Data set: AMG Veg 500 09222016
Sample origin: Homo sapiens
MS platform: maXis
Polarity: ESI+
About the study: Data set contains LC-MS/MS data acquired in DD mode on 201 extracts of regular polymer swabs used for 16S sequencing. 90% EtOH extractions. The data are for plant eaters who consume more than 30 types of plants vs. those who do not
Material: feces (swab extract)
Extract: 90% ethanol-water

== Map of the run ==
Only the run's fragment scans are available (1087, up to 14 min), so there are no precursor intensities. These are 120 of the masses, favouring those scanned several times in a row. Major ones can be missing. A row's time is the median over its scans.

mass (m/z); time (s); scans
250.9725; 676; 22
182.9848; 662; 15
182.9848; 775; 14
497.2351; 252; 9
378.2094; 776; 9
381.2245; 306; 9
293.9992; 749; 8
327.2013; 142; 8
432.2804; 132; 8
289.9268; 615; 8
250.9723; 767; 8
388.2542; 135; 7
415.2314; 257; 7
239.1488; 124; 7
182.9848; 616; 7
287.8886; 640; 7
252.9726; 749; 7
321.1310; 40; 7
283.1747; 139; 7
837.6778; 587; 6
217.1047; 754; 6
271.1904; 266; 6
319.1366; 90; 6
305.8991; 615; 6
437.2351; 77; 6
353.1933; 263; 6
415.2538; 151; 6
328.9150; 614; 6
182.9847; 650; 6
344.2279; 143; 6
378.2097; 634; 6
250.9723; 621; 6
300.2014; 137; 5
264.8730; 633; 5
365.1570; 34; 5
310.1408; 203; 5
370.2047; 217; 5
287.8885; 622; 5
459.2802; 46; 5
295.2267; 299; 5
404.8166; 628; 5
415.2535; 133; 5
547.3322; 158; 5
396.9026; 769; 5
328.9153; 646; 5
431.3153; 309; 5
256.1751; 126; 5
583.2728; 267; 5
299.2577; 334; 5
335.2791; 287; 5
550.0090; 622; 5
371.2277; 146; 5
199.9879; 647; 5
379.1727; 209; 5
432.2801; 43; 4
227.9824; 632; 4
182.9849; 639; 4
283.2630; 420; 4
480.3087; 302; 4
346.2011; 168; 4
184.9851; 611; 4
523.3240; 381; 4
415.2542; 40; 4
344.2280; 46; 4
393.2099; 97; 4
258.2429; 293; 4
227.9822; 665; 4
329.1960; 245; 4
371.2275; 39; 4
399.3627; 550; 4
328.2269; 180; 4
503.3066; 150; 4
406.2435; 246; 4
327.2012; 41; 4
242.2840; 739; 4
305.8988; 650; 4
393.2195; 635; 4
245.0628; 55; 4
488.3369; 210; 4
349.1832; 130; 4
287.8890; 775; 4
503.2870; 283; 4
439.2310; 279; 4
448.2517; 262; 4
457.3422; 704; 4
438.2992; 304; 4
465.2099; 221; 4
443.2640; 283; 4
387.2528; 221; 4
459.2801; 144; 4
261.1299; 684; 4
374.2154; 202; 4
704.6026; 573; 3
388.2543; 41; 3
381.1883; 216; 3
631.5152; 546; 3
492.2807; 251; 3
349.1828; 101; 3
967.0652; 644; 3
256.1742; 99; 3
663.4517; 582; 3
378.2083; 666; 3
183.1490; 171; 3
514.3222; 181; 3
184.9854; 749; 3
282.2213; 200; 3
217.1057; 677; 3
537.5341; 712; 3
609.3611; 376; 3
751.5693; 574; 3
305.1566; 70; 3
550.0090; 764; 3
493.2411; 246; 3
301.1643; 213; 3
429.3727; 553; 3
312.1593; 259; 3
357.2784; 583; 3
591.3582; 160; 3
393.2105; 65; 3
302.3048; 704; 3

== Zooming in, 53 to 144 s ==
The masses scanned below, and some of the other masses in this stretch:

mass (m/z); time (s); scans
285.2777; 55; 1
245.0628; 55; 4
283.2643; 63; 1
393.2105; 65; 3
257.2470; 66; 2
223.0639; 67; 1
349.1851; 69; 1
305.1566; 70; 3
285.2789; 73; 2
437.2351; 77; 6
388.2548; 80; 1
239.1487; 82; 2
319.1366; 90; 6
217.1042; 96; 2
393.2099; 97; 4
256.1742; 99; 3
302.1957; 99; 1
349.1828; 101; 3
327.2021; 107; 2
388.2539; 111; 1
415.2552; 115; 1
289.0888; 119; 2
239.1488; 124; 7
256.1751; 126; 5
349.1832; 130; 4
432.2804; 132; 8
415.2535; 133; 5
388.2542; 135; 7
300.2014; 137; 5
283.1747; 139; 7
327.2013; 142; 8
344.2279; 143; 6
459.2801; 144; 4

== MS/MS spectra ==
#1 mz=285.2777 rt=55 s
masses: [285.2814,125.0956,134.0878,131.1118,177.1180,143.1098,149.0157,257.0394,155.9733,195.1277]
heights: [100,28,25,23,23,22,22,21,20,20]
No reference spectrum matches. Formula: undetermined.

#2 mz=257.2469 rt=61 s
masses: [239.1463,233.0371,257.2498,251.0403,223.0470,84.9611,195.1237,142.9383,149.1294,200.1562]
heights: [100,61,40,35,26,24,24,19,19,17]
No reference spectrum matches. Formula: undetermined.

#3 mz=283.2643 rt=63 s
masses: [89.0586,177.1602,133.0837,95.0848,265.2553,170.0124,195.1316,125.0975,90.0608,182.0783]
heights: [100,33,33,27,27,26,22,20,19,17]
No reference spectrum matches. Formula: undetermined. Small ions: 95.0848 C7H11+.

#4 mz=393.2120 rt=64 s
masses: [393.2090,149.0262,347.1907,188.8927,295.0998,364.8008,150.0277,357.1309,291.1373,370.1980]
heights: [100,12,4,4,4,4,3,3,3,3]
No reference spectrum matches. Formula: undetermined.

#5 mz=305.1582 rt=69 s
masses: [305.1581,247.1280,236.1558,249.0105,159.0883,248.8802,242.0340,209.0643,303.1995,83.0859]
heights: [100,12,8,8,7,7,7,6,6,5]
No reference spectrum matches. Formula: undetermined.

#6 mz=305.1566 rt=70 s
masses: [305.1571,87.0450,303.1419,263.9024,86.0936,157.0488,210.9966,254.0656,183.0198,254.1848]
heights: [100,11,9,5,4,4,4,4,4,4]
Tentative composition C12H26NaO7+. Another ion of the same compound would help confirm this.

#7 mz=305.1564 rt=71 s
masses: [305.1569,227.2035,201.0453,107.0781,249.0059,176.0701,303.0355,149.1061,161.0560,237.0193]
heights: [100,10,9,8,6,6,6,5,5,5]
Tentative composition C12H26NaO7+. Another ion of the same compound would help confirm this.

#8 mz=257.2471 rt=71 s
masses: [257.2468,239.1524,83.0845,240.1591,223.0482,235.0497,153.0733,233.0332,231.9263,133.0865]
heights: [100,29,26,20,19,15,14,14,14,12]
Tentative composition C16H33O2+. Some main peaks are unassigned, so the spectrum may be mixed.

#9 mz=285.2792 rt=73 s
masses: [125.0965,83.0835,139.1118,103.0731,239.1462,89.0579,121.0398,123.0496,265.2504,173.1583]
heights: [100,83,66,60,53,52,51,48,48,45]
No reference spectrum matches. Formula: undetermined.

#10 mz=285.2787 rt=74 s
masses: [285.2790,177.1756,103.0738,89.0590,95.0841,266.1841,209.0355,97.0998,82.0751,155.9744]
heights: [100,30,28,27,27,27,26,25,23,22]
Tentative composition C18H37O2+. Some main peaks are unassigned, so the spectrum may be mixed.

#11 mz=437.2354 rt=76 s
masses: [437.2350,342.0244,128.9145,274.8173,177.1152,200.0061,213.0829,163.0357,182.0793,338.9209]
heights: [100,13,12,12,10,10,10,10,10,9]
Tentative composition C18H38NaO10+. Another ion of the same compound would help confirm this.

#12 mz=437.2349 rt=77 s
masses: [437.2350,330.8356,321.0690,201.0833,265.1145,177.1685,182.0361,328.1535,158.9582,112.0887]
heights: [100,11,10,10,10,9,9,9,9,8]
Tentative composition C18H38NaO10+. Another ion of the same compound would help confirm this.

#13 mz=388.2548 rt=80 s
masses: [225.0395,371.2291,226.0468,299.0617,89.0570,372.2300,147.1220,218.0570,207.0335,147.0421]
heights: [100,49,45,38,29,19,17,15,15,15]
Tentative composition C16H38NO9+. A better scan would help confirm this. Some main peaks are unassigned, so the spectrum may be mixed.

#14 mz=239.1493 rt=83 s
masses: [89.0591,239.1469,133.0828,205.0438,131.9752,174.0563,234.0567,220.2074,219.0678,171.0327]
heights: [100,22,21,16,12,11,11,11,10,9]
Likely pentaethylene glycol, OCCOCCOCCOCCOCCO (C10H22O6, [M+H]+). Likely class: Organooxygen compounds. A better scan would help confirm this.
Possible structures for C10H22O6 [M+H]+ (probability): pentaethylene glycol, OCCOCCOCCOCCOCCO 0.81; none of these 0.19
Peak formulas, by exact mass: 239.1469 = precursor; 89.0591 = C4H9O2+ (piece *CCOCCO)

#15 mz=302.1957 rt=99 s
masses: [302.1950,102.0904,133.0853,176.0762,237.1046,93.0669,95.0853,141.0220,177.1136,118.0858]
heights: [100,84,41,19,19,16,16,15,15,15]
Tentative composition C15H28NO5+.
Peak formulas, by exact mass: 302.1950 = precursor; 133.0853 = C6H13O3+; 118.0858 = C5H12NO2+; 102.0904 = C5H12NO+; 95.0853 = C7H11+

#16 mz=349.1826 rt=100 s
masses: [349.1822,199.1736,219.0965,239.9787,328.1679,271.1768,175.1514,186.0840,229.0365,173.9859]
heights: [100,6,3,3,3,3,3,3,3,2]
Tentative composition C14H30NaO8+. Another ion of the same compound would help confirm this.

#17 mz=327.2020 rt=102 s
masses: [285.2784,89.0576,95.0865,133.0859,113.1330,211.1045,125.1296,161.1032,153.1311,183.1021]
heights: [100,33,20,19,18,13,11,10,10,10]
Tentative composition C14H31O8+. A better scan would help confirm this. Some main peaks are unassigned, so the spectrum may be mixed.

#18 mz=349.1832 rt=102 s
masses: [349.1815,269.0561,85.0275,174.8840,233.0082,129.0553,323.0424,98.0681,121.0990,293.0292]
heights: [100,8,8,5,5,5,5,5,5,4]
Tentative composition C14H30NaO8+. Another ion of the same compound would help confirm this.

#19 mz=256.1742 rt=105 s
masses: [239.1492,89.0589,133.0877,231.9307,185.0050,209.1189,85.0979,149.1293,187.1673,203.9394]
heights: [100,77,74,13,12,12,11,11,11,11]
Tentative composition C10H26NO6+. Another ion of the same compound would help confirm this.

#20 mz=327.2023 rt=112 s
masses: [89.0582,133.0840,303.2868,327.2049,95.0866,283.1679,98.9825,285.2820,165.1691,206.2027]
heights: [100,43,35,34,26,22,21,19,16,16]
Composition C14H31O8+; not identified further. A better scan would help confirm this. Some main peaks are unassigned, so the spectrum may be mixed.

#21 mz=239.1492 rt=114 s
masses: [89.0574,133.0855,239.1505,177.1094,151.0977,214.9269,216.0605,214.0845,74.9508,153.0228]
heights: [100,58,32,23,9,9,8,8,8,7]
Composition C10H23O6+; not identified further. A better scan would help confirm this. Some main peaks are unassigned, so the spectrum may be mixed.

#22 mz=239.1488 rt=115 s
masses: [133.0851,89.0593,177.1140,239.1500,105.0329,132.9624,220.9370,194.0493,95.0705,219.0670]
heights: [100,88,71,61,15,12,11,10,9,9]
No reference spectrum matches. Formula: undetermined. Small ions: 133.0851 C6H13O3+, 89.0593 C4H9O2+. Possible markers: 133.0851 (polyethylene glycol unit), 89.0593 (polyethylene glycol unit).

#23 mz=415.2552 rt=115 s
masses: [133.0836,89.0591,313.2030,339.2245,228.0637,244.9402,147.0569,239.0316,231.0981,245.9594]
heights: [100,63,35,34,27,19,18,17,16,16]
Tentative composition C18H39O10+. A better scan would help confirm this. Some main peaks are unassigned, so the spectrum may be mixed.

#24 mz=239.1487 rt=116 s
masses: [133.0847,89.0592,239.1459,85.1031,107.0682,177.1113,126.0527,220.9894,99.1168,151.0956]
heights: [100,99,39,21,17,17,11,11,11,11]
[M+H]+ of C10H22O6; a weak lead is pentaethylene glycol, OCCOCCOCCOCCOCCO or something close to it.
Possible structures for C10H22O6 [M+H]+ (probability): pentaethylene glycol, OCCOCCOCCOCCOCCO 0.43; none of these 0.57
Peak formulas, by exact mass: 239.1459 = precursor; 177.1113 = C8H17O4+ loss of C2H6O2; 151.0956 = C6H15O4+ loss of C4H8O2; 133.0847 = C6H13O3+; 99.1168 = C7H15+; 89.0592 = C4H9O2+

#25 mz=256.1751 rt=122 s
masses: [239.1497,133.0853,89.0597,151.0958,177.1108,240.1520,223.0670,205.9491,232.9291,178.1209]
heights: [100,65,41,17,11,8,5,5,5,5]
Appears at about the same time as scan 24, and together they fit one molecule, C10H22O6, as [M+H]+ there and [M+NH4]+ here. So this ion is probably C10H26NO6+.
Peak formulas, by exact mass: 177.1108 = C8H17O4+; 151.0958 = C6H15O4+; 133.0853 = C6H13O3+; 89.0597 = C4H9O2+

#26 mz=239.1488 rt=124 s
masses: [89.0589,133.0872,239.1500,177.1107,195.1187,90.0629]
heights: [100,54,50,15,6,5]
Likely pentaethylene glycol, OCCOCCOCCOCCOCCO (C10H22O6, [M+H]+). Likely class: Organooxygen compounds. A better scan would help confirm this.
Possible structures for C10H22O6 [M+H]+ (probability): pentaethylene glycol, OCCOCCOCCOCCOCCO 0.86; none of these 0.14
Peak formulas, by exact mass: 239.1500 = precursor; 177.1107 = C8H17O4+ (piece *CCOCCOCCOCCO); 89.0589 = C4H9O2+ (piece *CCOCCO)

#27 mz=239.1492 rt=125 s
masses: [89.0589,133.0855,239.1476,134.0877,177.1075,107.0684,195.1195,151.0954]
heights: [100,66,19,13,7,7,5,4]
Likely pentaethylene glycol, OCCOCCOCCOCCOCCO (C10H22O6, [M+H]+). Likely class: Organooxygen compounds. A better scan would help confirm this.
Possible structures for C10H22O6 [M+H]+ (probability): pentaethylene glycol, OCCOCCOCCOCCOCCO 0.79; none of these 0.21
Peak formulas, by exact mass: 239.1476 = precursor; 151.0954 = C6H15O4+ (piece *OCCOCCOCCO); 133.0855 = C6H13O3+ (piece *CCOCCOCCO); 89.0589 = C4H9O2+ (piece *CCOCCO)

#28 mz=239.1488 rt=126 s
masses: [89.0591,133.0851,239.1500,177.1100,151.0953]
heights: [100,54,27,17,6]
Likely pentaethylene glycol, OCCOCCOCCOCCOCCO (C10H22O6, [M+H]+). Likely class: Organooxygen compounds. A better scan would help confirm this.
Possible structures for C10H22O6 [M+H]+ (probability): pentaethylene glycol, OCCOCCOCCOCCOCCO 0.86; none of these 0.14
Peak formulas, by exact mass: 239.1500 = precursor; 151.0953 = C6H15O4+ (piece *OCCOCCOCCO); 133.0851 = C6H13O3+ (piece *CCOCCOCCO); 89.0591 = C4H9O2+ (piece *CCOCCO)

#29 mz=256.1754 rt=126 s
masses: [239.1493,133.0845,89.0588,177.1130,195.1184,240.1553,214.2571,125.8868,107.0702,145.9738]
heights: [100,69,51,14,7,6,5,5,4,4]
Comes out with scan 26, and together they fit one molecule, C10H22O6, as [M+H]+ there and [M+NH4]+ here. That would make the ion C10H26NO6+.
Peak formulas, by exact mass: 133.0845 = C6H13O3+; 107.0702 = C4H11O3+; 89.0588 = C4H9O2+

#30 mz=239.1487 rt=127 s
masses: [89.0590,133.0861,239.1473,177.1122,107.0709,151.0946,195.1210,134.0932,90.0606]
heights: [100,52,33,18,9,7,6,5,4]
Likely pentaethylene glycol, OCCOCCOCCOCCOCCO (C10H22O6, [M+H]+). Likely class: Organooxygen compounds. A better scan would help confirm this.
Possible structures for C10H22O6 [M+H]+ (probability): pentaethylene glycol, OCCOCCOCCOCCOCCO 0.86; none of these 0.14
Peak formulas, by exact mass: 239.1473 = precursor; 195.1210 = C8H19O5+ loss of C2H4O; 133.0861 = C6H13O3+ (piece *CCOCCOCCO); 89.0590 = C4H9O2+ (piece *CCOCCO)

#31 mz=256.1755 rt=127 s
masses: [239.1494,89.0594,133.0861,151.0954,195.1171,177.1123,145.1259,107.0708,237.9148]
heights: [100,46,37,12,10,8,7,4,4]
Comes out with scan 26, and together they fit one molecule, C10H22O6, as [M+H]+ there and [M+NH4]+ here. That would make the ion C10H26NO6+.

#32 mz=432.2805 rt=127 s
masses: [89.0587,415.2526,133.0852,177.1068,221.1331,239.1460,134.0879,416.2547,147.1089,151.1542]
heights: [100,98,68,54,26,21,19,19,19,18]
Tentative composition C18H42NO10+.

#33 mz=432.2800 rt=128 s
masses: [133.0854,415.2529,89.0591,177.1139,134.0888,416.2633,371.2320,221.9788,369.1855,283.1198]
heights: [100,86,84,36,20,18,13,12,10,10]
Tentative composition C18H42NO10+.
Peak formulas, by exact mass: 415.2529 = C18H39O10+ loss of NH3; 177.1139 = C11H15NO+•; 133.0854 = C6H13O3+; 89.0591 = C4H9O2+

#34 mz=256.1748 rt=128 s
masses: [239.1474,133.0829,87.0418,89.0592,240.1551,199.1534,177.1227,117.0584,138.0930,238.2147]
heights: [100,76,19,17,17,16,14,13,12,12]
Elutes with scan 26, and together they fit one molecule, C10H22O6, as [M+H]+ there and [M+NH4]+ here. So this ion is probably C10H26NO6+.

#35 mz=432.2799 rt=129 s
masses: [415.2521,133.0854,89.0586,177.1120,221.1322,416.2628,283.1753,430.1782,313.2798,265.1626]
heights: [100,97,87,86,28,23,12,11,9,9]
Likely Nonaethylene glycol, OCCOCCOCCOCCOCCOCCOCCOCCOCCO (C18H38O10, [M+NH4]+). Likely class: Organooxygen compounds.
Possible structures for C18H38O10 [M+NH4]+ (probability): Nonaethylene glycol, OCCOCCOCCOCCOCCOCCOCCOCCOCCO 0.82; none of these 0.18
Peak formulas, by exact mass: 415.2521 = C18H39O10+ loss of NH3; 283.1753 = C15H25NO4+•; 221.1322 = C17H17+; 177.1120 = C8H17O4+ (piece *CCOCCOCCOCCO); 133.0854 = C6H13O3+ (piece *CCOCCOCCO); 89.0586 = C4H9O2+ (piece *CCOCCO)

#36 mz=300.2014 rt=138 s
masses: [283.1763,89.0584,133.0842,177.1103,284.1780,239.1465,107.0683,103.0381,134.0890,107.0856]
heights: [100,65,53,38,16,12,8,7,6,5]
Composition C12H30NO7+; not identified further. Another ion of the same compound would help confirm this.

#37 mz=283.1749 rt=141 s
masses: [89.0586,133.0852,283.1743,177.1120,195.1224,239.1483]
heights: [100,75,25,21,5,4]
Putatively Hexaethylene glycol (C12H26O7, [M+H]+): OCCOCCOCCOCCOCCOCCO.
Peak formulas, by exact mass: 283.1743 = precursor; 239.1483 = C10H23O6+ loss of C2H4O; 195.1224 = C8H19O5+ (piece *OCCOCCOCCOCCO); 177.1120 = C8H17O4+ (piece *CCOCCOCCOCCO); 133.0852 = C6H13O3+ (piece *CCOCCOCCO); 89.0586 = C4H9O2+ (piece *CCOCCO)

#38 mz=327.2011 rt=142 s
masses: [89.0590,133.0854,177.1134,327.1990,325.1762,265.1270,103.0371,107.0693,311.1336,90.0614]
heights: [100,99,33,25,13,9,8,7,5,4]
Best structure, with high confidence: heptaethylene glycol, OCCOCCOCCOCCOCCOCCOCCO (C14H30O8, [M+H]+). Likely class: Organooxygen compounds. A better scan would help confirm this.
Possible structures for C14H30O8 [M+H]+ (probability): heptaethylene glycol, OCCOCCOCCOCCOCCOCCOCCO 0.93; none of these 0.07
Peak formulas, by exact mass: 327.1990 = precursor; 265.1270 = C11H21O7+; 133.0854 = C6H13O3+ (piece *CCOCCOCCO); 107.0693 = C4H11O3+ (piece *OCCOCCO); 89.0590 = C4H9O2+ (piece *CCOCCO)

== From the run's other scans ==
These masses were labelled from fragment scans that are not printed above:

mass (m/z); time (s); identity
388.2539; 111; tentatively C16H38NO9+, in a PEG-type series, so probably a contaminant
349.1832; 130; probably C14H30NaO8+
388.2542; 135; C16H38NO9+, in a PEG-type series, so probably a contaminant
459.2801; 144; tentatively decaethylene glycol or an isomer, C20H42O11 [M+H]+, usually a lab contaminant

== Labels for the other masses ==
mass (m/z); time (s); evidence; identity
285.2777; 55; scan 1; unlabelled
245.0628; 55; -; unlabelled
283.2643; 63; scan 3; unlabelled
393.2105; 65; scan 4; unlabelled
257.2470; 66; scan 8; tentatively C16H33O2+ (the spectrum may be mixed)
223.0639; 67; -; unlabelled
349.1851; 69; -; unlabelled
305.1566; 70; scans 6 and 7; tentatively C12H26NaO7+
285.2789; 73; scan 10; tentatively C18H37O2+ (the spectrum may be mixed)
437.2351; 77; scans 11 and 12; tentatively C18H38NaO10+
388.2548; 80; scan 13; tentatively C16H38NO9+ (the spectrum may be mixed)
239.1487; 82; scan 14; likely pentaethylene glycol, C10H22O6 [M+H]+, usually a lab contaminant
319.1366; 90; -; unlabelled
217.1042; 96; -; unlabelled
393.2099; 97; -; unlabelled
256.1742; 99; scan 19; tentatively C10H26NO6+
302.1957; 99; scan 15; tentatively C15H28NO5+
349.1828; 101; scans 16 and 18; tentatively C14H30NaO8+
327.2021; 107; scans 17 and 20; tentatively C14H31O8+ (the spectrum may be mixed)
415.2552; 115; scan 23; tentatively C18H39O10+ (the spectrum may be mixed)
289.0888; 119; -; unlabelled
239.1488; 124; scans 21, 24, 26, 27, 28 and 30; likely pentaethylene glycol, C10H22O6 [M+H]+, usually a lab contaminant
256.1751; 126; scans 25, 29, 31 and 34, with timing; probably [M+NH4]+ of the molecule that gives 239.1488 (likely pentaethylene glycol), usually a lab contaminant
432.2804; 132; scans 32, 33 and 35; likely Nonaethylene glycol, C18H38O10 [M+NH4]+, usually a lab contaminant
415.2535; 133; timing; probably [M+H]+ of the molecule that gives 432.2804 (likely Nonaethylene glycol), usually a lab contaminant
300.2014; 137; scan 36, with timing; probably [M+NH4]+ of the molecule that gives 283.1747 (putatively Hexaethylene glycol), usually a lab contaminant
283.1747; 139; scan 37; putatively Hexaethylene glycol, C12H26O7 [M+H]+, usually a lab contaminant
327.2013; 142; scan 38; likely heptaethylene glycol, C14H30O8 [M+H]+, usually a lab contaminant
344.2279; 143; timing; probably [M+NH4]+ of the molecule that gives 327.2013 (likely heptaethylene glycol), usually a lab contaminant

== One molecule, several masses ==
- At 124 s, 2 masses probably come from one molecule, likely pentaethylene glycol (C10H22O6), usually a lab contaminant: 239.1488 [M+H]+ and 256.1751 [M+NH4]+.
- At 132 s, 2 masses probably come from one molecule, likely Nonaethylene glycol (C18H38O10), usually a lab contaminant: 432.2804 [M+NH4]+ and 415.2535 [M+H]+.
- At 139 s, 2 masses probably come from one molecule, putatively Hexaethylene glycol (C12H26O7), usually a lab contaminant: 283.1747 [M+H]+ and 300.2014 [M+NH4]+.
- At 142 s, 2 masses probably come from one molecule, likely heptaethylene glycol (C14H30O8), usually a lab contaminant: 327.2013 [M+H]+ and 344.2279 [M+NH4]+.